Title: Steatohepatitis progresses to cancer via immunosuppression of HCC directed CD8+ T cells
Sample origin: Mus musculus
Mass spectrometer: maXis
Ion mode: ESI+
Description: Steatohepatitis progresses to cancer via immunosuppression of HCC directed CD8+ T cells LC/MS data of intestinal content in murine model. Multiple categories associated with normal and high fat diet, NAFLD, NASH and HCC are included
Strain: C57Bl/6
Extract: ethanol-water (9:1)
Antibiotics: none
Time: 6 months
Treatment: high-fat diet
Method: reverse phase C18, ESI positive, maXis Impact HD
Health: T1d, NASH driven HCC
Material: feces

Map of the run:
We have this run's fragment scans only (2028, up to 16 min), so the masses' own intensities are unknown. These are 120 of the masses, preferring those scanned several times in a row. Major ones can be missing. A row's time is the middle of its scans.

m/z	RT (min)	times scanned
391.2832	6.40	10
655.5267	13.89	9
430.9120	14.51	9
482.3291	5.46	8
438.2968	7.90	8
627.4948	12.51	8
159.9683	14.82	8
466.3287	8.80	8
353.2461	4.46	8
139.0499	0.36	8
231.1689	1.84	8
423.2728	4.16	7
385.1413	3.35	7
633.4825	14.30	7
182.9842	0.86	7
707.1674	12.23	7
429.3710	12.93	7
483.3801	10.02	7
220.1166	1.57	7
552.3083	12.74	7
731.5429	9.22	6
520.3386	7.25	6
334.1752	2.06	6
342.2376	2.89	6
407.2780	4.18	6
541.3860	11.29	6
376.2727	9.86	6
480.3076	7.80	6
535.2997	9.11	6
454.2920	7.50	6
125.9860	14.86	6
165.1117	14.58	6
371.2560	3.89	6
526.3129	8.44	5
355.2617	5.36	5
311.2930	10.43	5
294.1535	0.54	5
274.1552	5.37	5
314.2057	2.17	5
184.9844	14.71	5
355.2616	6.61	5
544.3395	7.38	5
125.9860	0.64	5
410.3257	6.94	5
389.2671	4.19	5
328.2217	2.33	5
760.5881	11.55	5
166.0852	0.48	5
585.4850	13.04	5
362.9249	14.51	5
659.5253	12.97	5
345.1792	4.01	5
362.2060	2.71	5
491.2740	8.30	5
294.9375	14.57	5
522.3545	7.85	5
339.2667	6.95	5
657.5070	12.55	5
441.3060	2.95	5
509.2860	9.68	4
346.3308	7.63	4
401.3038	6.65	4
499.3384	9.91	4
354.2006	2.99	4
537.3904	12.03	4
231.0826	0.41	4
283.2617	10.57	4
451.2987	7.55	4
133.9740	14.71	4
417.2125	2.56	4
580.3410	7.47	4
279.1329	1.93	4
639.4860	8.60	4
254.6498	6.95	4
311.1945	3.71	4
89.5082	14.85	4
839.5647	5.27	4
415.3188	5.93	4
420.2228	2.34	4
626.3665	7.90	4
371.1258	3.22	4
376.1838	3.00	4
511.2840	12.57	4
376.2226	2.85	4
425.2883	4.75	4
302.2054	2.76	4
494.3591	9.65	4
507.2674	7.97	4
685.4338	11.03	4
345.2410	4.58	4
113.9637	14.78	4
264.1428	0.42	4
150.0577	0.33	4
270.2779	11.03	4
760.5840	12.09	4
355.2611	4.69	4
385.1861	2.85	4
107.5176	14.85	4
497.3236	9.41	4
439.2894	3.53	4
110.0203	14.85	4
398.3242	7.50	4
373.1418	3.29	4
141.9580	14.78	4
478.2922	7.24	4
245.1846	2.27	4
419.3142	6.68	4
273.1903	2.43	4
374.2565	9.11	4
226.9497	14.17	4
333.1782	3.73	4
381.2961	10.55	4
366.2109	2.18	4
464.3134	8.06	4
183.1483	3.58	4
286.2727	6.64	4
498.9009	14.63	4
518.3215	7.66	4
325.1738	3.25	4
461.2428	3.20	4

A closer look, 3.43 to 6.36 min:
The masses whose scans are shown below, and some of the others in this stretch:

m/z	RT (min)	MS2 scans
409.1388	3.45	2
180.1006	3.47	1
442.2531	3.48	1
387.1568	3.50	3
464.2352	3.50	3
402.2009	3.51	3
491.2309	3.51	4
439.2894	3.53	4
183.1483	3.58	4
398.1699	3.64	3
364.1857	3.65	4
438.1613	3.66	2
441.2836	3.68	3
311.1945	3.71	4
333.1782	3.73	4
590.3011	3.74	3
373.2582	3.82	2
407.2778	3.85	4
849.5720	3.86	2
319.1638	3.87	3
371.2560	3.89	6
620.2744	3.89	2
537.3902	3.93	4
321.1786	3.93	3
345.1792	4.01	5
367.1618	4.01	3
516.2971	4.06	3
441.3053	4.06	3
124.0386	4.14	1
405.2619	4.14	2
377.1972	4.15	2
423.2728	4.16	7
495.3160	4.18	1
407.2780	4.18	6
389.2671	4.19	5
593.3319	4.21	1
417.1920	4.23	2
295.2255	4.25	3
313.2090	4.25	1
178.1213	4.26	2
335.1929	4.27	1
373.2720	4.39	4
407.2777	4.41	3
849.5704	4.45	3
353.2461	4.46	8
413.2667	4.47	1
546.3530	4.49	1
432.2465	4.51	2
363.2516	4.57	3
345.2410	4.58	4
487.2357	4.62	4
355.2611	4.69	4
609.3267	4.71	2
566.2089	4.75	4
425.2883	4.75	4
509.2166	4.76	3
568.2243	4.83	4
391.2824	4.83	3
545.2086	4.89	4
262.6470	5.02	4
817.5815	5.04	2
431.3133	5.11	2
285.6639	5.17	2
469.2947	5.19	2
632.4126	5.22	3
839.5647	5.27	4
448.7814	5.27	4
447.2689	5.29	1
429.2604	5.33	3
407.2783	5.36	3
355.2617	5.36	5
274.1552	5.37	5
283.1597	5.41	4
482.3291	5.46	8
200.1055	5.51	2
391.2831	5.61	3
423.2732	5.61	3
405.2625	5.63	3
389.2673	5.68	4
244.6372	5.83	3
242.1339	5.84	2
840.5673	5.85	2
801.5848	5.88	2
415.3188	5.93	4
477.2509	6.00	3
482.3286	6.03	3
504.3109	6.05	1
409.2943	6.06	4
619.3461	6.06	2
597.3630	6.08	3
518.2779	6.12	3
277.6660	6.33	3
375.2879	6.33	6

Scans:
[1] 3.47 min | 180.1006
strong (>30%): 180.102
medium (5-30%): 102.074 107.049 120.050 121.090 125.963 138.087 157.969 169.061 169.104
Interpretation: Best ion formula, uncertain: C10H14NO2+.

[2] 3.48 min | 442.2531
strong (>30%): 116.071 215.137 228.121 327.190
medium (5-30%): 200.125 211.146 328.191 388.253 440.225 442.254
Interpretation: Tentatively COC(=O)CCC(=O)NC(CC(C)C)C(=O)NC(C(=O)N1CCCC1C(=O)O)C(C)C or a related isomer (C21H35N3O7, [M+H]+). Likely class: Carboxylic acids and derivatives.
Structure candidates for C21H35N3O7 [M+H]+, most likely first:
- 11% COC(=O)CCC(=O)NC(CC(C)C)C(=O)NC(C(=O)N1CCCC1C(=O)O)C(C)C
- 3% CC(C)CC(NC(=O)CCCC(=O)O)C(=O)NC(C(=O)N1CCCC1C(=O)O)C(C)C (in silico)
- 86% not listed
Peaks:
- 442.254 C21H36N3O7+ precursor
- 327.190 C16H27N2O5+
- 228.121 C11H18NO4+
- 215.137 C10H19N2O3+
- 211.146 C11H19N2O2+
- 116.071 C5H10NO2+

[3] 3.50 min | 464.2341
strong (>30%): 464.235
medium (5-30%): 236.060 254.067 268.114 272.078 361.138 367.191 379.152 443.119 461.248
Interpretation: Comes out with scan 2, and together they fit one molecule, C21H35N3O7, as [M+H]+ there and [M+Na]+ here. Tentatively COC(=O)CCC(=O)NC(CC(C)C)C(=O)NC(C(=O)N1CCCC1C(=O)O)C(C)C or a related isomer (C21H35N3O7, [M+Na]+). Likely class: Carboxylic acids and derivatives. Another ion of the same compound would help confirm this.
Peaks:
- 464.235 C21H35N3NaO7+ precursor
- 361.138 C16H22N2NaO6+
- 272.078 C11H14NO7+

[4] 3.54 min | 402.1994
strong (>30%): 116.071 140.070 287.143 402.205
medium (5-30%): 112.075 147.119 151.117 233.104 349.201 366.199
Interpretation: Best ion formula, uncertain: C21H28N3O5+. A better scan would help confirm this.
Peaks:
- 140.070 C7H10NO2+
- 116.071 C5H10NO2+
- 112.075 C6H10NO+

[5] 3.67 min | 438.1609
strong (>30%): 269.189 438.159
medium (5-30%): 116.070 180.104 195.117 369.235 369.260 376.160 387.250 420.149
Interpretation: Losses from the precursor: H2O to 420.149. Low-mass fragments fit 116.070 C5H10NO2+.

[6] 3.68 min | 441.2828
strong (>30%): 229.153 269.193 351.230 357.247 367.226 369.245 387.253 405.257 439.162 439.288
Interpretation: Best ion formula, uncertain: C24H41O7+. A better scan would help confirm this. Much of the strong signal is not assigned to this ion.

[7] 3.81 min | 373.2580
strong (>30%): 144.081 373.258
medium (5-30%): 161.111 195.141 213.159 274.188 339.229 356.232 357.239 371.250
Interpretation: Likely formula C21H32N4O2 ([M+H]+, ion C21H33N4O2+). A better scan would help confirm this.
Peaks:
- 373.258 C21H33N4O2+ precursor
- 356.232 C21H30N3O2+ loss of NH3
- 274.188 C16H24N3O+ loss of C5H9NO
- 213.159 C11H21N2O2+
- 144.081 C10H10N+

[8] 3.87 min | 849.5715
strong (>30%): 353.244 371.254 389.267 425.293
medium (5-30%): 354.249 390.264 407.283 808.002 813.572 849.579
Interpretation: Best ion formula, uncertain: C48H81O12+.
Peaks:
- 849.579 C48H81O12+ precursor
- 425.293 C24H41O6+
- 407.283 C24H39O5+
- 389.267 C24H37O4+
- 353.244 C24H33O2+

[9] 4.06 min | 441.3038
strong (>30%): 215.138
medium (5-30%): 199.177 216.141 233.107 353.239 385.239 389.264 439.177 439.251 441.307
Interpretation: Likely formula C22H40N4O5 ([M+H]+, ion C22H41N4O5+). Likely class: Polypeptides. A better scan would help confirm this.
Structure candidates for C22H40N4O5 [M+H]+, most likely first:
- 4% CCC(C)C(NC(=O)C(N)CC(C)C)C(=O)N1CCCC1C(=O)NC(C(=O)O)C(C)C (in silico)
- 4% CC(C)CC(N)C(=O)NC(CC(C)C)C(=O)N1CCCC1C(=O)NC(C(=O)O)C(C)C (in silico)
- 3% CCC(C)C(N)C(=O)NC(C(=O)N1CCCC1C(=O)NC(C(=O)O)C(C)C)C(C)CC (in silico)
- 89% not listed
Peaks:
- 441.307 C22H41N4O5+ precursor
- 233.107 C16H13N2+
- 215.138 C10H19N2O3+

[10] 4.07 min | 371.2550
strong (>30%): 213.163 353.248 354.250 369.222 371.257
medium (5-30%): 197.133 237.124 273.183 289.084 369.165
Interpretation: Ion formula C24H35O3+; adduct and structure open. A better scan would help confirm this.

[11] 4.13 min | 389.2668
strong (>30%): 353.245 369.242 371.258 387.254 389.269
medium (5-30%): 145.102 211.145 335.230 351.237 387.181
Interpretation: Best ion formula, uncertain: C24H37O4+. Likely class: Steroids and steroid derivatives.
Structure candidates for C24H36O4 [M+H]+, most likely first:
- 22% 3,12-Diketocholanic acid, CC(CCC(=O)O)C1CCC2C3CCC4CC(=O)CCC4(C)C3CC(=O)C12C
- 78% not listed
Peaks:
- 389.269 C24H37O4+ precursor
- 371.258 C24H35O3+ loss of H2O
- 353.245 C24H33O2+ loss of 2 H2O
- 145.102 C11H13+

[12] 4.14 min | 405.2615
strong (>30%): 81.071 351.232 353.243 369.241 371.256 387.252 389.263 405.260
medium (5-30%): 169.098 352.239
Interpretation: Best ion formula, uncertain: C24H37O5+.

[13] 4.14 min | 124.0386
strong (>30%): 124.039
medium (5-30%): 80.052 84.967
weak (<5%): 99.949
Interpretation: Best ion formula, uncertain: C6H6NO2+.

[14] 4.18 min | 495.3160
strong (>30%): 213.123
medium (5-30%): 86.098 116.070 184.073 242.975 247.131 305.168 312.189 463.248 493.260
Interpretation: Low-mass fragments fit 116.070 C5H10NO2+, 86.098 C5H12N+.

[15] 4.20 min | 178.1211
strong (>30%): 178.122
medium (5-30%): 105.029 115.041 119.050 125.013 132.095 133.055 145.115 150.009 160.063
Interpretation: Best ion formula, uncertain: C11H16NO+. A better scan would help confirm this.

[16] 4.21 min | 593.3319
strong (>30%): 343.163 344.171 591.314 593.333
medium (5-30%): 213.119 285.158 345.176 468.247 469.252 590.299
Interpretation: Likely formula C33H44N4O6 ([M+H]+, ion C33H45N4O6+). Likely class: Tetrapyrroles and derivatives.
Structure candidates for C33H44N4O6 [M+H]+, most likely first:
- 12% CCC1=C(C)C(=O)NC1CC1=NC(=Cc2[nH]c(CC3NC(=O)C(CC)C3C)c(C)c2CCC(=O)O)C(CCC(=O)O)=C1C (in silico)
- 4% CCC=C(C)C(Cc1[nH]c(C=C2N=C(CC3NC(=O)C(C)=C3CC)C(C)=C2CCC(=O)O)c(CCC(=O)O)c1C)NC=O
- 84% not listed
Peaks:
- 593.333 C33H45N4O6+ precursor
- 469.252 C30H33N2O3+
- 468.247 C26H34N3O5+
- 213.119 C5H17N4O5+

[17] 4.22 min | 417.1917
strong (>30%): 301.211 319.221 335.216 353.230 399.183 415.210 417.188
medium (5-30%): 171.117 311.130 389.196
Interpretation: Losses from the precursor: H2O to 399.183, CO to 389.196.

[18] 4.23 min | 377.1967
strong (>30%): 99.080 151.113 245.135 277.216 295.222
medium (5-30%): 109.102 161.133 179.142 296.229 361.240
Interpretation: Best ion formula, uncertain: C21H29O6+.
Peaks:
- 277.216 C18H29O2+ loss of C3O4
- 179.142 C12H19O+
- 161.133 C12H17+
- 151.113 C10H15O+
- 109.102 C8H13+
- 99.080 C6H11O+

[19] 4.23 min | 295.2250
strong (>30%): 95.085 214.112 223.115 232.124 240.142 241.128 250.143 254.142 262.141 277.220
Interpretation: Best ion formula, uncertain: C18H31O3+. A better scan would help confirm this. Much of the strong signal is not assigned to this ion.

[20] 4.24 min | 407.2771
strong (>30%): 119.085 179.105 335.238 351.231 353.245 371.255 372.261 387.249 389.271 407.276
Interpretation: Best ion formula, uncertain: C24H39O5+.
Peaks:
- 407.276 C24H39O5+ precursor
- 389.271 C24H37O4+ loss of H2O
- 371.255 C24H35O3+ loss of 2 H2O
- 353.245 C24H33O2+ loss of 3 H2O
- 335.238 C24H31O+
- 179.105 C11H15O2+
- 119.085 C9H11+

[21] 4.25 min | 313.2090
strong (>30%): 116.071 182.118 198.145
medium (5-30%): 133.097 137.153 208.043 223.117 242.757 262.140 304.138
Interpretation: Likely formula C16H28N2O4 ([M+H]+, ion C16H29N2O4+). A better scan would help confirm this.
Peaks:
- 182.118 C10H16NO2+
- 133.097 C5H13N2O2+
- 116.071 C5H10NO2+

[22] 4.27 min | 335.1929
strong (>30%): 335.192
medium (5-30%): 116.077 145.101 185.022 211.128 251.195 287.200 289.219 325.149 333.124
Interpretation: Elutes with scan 21, and the two masses fit one molecule, C16H28N2O4, as [M+H]+ there and [M+Na]+ here. That would make the ion C16H28N2NaO4+.

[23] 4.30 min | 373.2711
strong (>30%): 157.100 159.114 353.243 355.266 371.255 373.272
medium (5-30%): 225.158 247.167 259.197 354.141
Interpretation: Ion formula C24H37O3+; adduct and structure open. A better scan would help confirm this.

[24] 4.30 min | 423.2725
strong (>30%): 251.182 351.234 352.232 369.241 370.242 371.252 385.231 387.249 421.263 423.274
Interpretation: Best ion formula, uncertain: C24H39O6+. Much of the strong signal is not assigned to this ion.

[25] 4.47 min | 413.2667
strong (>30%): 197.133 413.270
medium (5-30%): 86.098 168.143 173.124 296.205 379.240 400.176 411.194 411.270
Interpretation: Ion formula C24H38NaO4+; adduct and structure open. Another ion of the same compound would help confirm this. Much of the strong signal is not assigned to this ion.

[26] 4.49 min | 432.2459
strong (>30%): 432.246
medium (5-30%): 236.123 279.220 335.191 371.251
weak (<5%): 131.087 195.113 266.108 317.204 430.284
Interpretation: Best ion formula, uncertain: C21H35N3NaO5+. A better scan would help confirm this.
Peaks:
- 432.246 C21H35N3NaO5+ precursor
- 335.191 C16H28N2NaO4+ loss of C5H7NO
- 266.108 C10H17N3NaO4+
- 236.123 C8H18N3O5+
- 131.087 C10H11+

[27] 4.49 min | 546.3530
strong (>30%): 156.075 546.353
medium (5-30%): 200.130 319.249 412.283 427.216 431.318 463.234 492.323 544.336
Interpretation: Tentatively His-CA, CC(CCC(=O)NC(Cc1cnc[nH]1)C(=O)O)C1CCC2C3C(O)CC4CC(O)CCC4(C)C3CC(O)C12C or a related isomer (C30H47N3O6, [M+H]+). A better scan would help confirm this.
Structure candidates for C30H47N3O6 [M+H]+, most likely first:
- 8% His-CA, CC(CCC(=O)NC(Cc1cnc[nH]1)C(=O)O)C1CCC2C3C(O)CC4CC(O)CCC4(C)C3CC(O)C12C
- 4% CC(CCC(=O)c1ncc(CC(N)C(=O)O)[nH]1)C1CCC2C3C(O)CC4CC(O)CCC4(C)C3CC(O)C12C
- 88% not listed
Peaks:
- 546.353 C30H48N3O6+ precursor
- 492.323 C30H42N3O3+ loss of 3 H2O
- 431.318 C27H43O4+
- 319.249 C17H35O5+
- 156.075 C6H10N3O2+

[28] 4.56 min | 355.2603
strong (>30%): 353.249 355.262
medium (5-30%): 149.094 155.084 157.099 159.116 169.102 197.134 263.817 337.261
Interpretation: Ion formula C24H35O2+; adduct and structure open. A better scan would help confirm this. Much of the strong signal is not assigned to this ion.

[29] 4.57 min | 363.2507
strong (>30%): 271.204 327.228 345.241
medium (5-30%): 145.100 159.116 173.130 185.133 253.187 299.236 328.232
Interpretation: Likely formula C22H34O4 ([M+H]+, ion C22H35O4+). Likely class: Steroids and steroid derivatives. A better scan would help confirm this.
Structure candidates, most likely first:
- 7% CC1C(=O)OC2CC3C4CCC5CC(O)C(O)CC5(C)C4CCC3(C)C21 as [M+H]+
- 6% Dinorhyocholic acid, CC(C(=O)O)C1CCC2C3C(O)C(O)C4CC(O)CCC4(C)C3CCC12C as [M+H-H2O]+
- 87% not listed
Peaks:
- 345.241 C22H33O3+ loss of H2O
- 299.236 C21H31O+ loss of CH2O2 + H2O
- 271.204 C19H27O+ loss of C3H8O3
- 185.133 C14H17+
- 159.116 C12H15+
- 145.100 C11H13+

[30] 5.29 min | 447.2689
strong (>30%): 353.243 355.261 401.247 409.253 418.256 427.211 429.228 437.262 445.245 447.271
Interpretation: Best ion formula, uncertain: C24H40NaO6+. A better scan would help confirm this.

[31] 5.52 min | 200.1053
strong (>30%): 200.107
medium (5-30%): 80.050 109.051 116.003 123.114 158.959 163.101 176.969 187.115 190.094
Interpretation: Best ion formula, uncertain: C13H14NO+. A better scan would help confirm this.

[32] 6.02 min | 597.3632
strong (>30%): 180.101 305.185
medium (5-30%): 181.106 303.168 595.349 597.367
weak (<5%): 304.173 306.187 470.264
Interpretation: Likely Stercobilinogen, CCC1C(=O)NC(Cc2[nH]c(Cc3[nH]c(CC4NC(=O)C(C)C4CC)c(C)c3CCC(=O)O)c(CCC(=O)O)c2C)C1C (C33H48N4O6, [M+H]+). Likely class: Tetrapyrroles and derivatives.
Structure candidates for C33H48N4O6 [M+H]+, most likely first:
- 72% Stercobilinogen, CCC1C(=O)NC(Cc2[nH]c(Cc3[nH]c(CC4NC(=O)C(C)C4CC)c(C)c3CCC(=O)O)c(CCC(=O)O)c2C)C1C
- 28% not listed
Peaks:
- 597.367 C33H49N4O6+ precursor
- 180.101 C10H14NO2+

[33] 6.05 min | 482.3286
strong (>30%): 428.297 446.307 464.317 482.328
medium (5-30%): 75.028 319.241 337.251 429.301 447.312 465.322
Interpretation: Tentatively CSCCNC(=O)CCC(C)C1CCC2C3C(O)CC4CC(O)CCC4(C)C3CC(O)C12C or a related isomer (C27H47NO4S, [M+H]+). Likely class: Steroids and steroid derivatives.
Structure candidates for C27H47NO4S [M+H]+, most likely first:
- 41% CSCCNC(=O)CCC(C)C1CCC2C3C(O)CC4CC(O)CCC4(C)C3CC(O)C12C
- 12% CSCCNC(=O)CCC(C)C1CCC2C3C(O)C(O)C4CC(O)CCC4(C)C3CCC12C
- 47% not listed
Peaks:
- 482.328 C27H48NO4S+ precursor
- 464.317 C27H46NO3S+ loss of H2O
- 446.307 C27H44NO2S+ loss of 2 H2O
- 428.297 C27H42NOS+ loss of 3 H2O
- 337.251 C24H33O+
- 319.241 C24H31+

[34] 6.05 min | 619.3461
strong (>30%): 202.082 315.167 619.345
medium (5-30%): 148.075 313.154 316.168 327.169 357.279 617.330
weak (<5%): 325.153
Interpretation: Appears at about the same time as scan 32, and the two masses fit one molecule, C33H48N4O6, as [M+H]+ there and [M+Na]+ here. [M+Na]+ of C33H48N4O6; best candidate, uncertain: Stercobilinogen, CCC1C(=O)NC(Cc2[nH]c(Cc3[nH]c(CC4NC(=O)C(C)C4CC)c(C)c3CCC(=O)O)c(CCC(=O)O)c2C)C1C. Likely class: Tetrapyrroles and derivatives.
Structure candidates for C33H48N4O6 [M+Na]+, most likely first:
- 66% Stercobilinogen, CCC1C(=O)NC(Cc2[nH]c(Cc3[nH]c(CC4NC(=O)C(C)C4CC)c(C)c3CCC(=O)O)c(CCC(=O)O)c2C)C1C
- 34% not listed
Peaks:
- 619.345 C33H48N4NaO6+ precursor
- 148.075 C9H10NO+

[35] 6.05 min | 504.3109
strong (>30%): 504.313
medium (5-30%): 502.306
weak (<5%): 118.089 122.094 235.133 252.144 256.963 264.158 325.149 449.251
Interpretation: Appears at about the same time as scan 33, and together they fit one molecule, C27H47NO4S, as [M+H]+ there and [M+Na]+ here. That would make the ion C27H47NNaO4S+.
Peaks:
- 504.313 C27H47NNaO4S+ precursor
- 325.149 C17H25O4S+
- 252.144 C14H22NOS+
- 235.133 C14H19O3+
- 122.094 C6H13NNa+

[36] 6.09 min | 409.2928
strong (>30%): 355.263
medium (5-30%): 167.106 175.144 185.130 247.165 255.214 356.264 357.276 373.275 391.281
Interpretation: Likely formula C24H40O5 ([M+H]+, ion C24H41O5+). Likely class: Steroids and steroid derivatives.
Peaks:
- 391.281 C24H39O4+ loss of H2O
- 373.275 C24H37O3+ loss of 2 H2O
- 355.263 C24H35O2+ loss of 3 H2O
- 167.106 C10H15O2+

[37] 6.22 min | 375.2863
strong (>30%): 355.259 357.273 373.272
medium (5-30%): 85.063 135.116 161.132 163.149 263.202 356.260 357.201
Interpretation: Ion formula C24H39O3+; adduct and structure open. A better scan would help confirm this.

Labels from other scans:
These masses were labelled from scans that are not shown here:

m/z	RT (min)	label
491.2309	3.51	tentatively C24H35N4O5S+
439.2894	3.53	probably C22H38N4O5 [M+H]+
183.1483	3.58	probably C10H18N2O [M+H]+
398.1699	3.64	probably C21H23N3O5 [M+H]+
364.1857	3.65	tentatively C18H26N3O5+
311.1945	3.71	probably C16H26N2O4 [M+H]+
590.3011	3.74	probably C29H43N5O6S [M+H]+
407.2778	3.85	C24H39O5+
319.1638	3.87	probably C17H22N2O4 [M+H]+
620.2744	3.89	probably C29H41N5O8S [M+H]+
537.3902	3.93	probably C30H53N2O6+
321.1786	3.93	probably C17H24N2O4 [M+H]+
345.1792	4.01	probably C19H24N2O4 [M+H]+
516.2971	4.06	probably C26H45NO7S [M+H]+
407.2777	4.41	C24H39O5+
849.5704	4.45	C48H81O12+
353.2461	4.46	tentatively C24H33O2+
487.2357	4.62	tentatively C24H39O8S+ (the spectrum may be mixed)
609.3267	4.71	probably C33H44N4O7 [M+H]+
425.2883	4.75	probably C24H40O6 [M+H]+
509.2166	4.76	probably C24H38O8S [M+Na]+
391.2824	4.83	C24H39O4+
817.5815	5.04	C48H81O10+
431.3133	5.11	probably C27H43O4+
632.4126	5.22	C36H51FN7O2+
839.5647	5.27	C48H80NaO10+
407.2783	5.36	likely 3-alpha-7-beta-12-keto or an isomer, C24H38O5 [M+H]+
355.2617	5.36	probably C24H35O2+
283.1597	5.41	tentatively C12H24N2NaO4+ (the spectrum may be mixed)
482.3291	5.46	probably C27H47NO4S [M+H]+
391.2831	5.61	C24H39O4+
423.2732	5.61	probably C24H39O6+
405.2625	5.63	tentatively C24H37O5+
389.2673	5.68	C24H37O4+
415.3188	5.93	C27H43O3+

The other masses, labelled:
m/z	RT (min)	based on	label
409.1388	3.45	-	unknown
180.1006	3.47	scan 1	tentatively C10H14NO2+
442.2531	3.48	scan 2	tentatively COC(=O)CCC(=O)NC(CC(C)C)C(=O)NC(C(=O)N1CCCC1C(=O)O)C(C)C or an isomer, C21H35N3O7 [M+H]+
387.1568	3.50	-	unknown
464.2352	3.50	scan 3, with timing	probably [M+Na]+ of the molecule that gives 442.2531 (C21H35N3O7)
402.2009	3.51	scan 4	tentatively C21H28N3O5+
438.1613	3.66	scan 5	unknown
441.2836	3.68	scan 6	tentatively C24H41O7+ (the spectrum may be mixed)
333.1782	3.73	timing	probably [M+Na]+ of the molecule that gives 311.1945 (C16H26N2O4)
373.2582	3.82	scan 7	probably C21H32N4O2 [M+H]+
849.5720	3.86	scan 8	tentatively C48H81O12+
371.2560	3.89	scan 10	probably C24H35O3+
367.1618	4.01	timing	probably [M+Na]+ of the molecule that gives 345.1792 (C19H24N2O4)
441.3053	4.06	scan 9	probably C22H40N4O5 [M+H]+
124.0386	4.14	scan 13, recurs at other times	tentatively C6H6NO2+ (perhaps background, or a peak's tail)
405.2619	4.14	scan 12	tentatively C24H37O5+
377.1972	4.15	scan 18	tentatively C21H29O6+
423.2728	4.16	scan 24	tentatively C24H39O6+ (the spectrum may be mixed)
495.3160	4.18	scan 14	unknown
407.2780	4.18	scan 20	tentatively C24H39O5+
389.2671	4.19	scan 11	tentatively C24H37O4+
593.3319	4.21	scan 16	probably C33H44N4O6 [M+H]+
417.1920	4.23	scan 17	unknown
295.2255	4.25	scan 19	tentatively C18H31O3+ (the spectrum may be mixed)
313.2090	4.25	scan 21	probably C16H28N2O4 [M+H]+
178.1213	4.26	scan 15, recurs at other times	tentatively C11H16NO+ (perhaps background, or a peak's tail)
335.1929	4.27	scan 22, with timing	probably [M+Na]+ of the molecule that gives 313.2090 (C16H28N2O4)
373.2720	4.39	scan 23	probably C24H37O3+
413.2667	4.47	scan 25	probably C24H38NaO4+ (the spectrum may be mixed)
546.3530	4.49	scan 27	tentatively His-CA or an isomer, C30H47N3O6 [M+H]+
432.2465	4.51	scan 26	tentatively C21H35N3NaO5+
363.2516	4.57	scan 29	probably C22H34O4 [M+H]+
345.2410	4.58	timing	probably [M+H-H2O]+ of the molecule that gives 363.2516 (C22H34O4)
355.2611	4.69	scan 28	probably C24H35O2+ (the spectrum may be mixed)
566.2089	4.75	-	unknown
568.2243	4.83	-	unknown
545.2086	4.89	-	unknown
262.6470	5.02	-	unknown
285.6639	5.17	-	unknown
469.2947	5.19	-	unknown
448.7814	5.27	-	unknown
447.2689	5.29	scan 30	tentatively C24H40NaO6+
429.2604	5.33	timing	probably [M+Na]+ of the molecule that gives 407.2783 (likely 3-alpha-7-beta-12-keto or an isomer)
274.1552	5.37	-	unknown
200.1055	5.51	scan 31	tentatively C13H14NO+
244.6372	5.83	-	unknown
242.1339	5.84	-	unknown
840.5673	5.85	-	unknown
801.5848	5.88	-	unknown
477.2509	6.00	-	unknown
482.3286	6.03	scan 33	tentatively CSCCNC(=O)CCC(C)C1CCC2C3C(O)CC4CC(O)CCC4(C)C3CC(O)C12C or an isomer, C27H47NO4S [M+H]+
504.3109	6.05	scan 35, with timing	probably [M+Na]+ of the molecule that gives 482.3286 (C27H47NO4S)
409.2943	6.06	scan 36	probably C24H40O5 [M+H]+
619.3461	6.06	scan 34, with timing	probably [M+Na]+ of the molecule that gives 597.3630 (likely Stercobilinogen)
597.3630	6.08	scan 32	likely Stercobilinogen, C33H48N4O6 [M+H]+
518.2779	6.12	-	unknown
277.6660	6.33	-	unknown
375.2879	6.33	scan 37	probably C24H39O3+

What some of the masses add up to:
- At 3.48 min, 2 masses probably come from one molecule, tentatively COC(=O)CCC(=O)NC(CC(C)C)C(=O)NC(C(=O)N1CCCC1C(=O)O)C(C)C or an isomer (C21H35N3O7): 442.2531 [M+H]+ and 464.2352 [M+Na]+.
- At 3.71 min, 2 masses probably come from one molecule, C16H26N2O4: 311.1945 [M+H]+ and 333.1782 [M+Na]+.
- At 4.01 min, 2 masses probably come from one molecule, C19H24N2O4: 345.1792 [M+H]+ and 367.1618 [M+Na]+.
- At 4.25 min, 2 masses probably come from one molecule, C16H28N2O4: 313.2090 [M+H]+ and 335.1929 [M+Na]+.
- At 4.57 min, 2 masses probably come from one molecule, C22H34O4: 363.2516 [M+H]+ and 345.2410 [M+H-H2O]+.
- At 5.36 min, 2 masses probably come from one molecule, likely 3-alpha-7-beta-12-keto or an isomer (C24H38O5): 407.2783 [M+H]+ and 429.2604 [M+Na]+.
- At 6.03 min, 2 masses probably come from one molecule, tentatively CSCCNC(=O)CCC(C)C1CCC2C3C(O)CC4CC(O)CCC4(C)C3CC(O)C12C or an isomer (C27H47NO4S): 482.3286 [M+H]+ and 504.3109 [M+Na]+.
- At 6.08 min, 2 masses probably come from one molecule, likely Stercobilinogen (C33H48N4O6): 597.3630 [M+H]+ and 619.3461 [M+Na]+.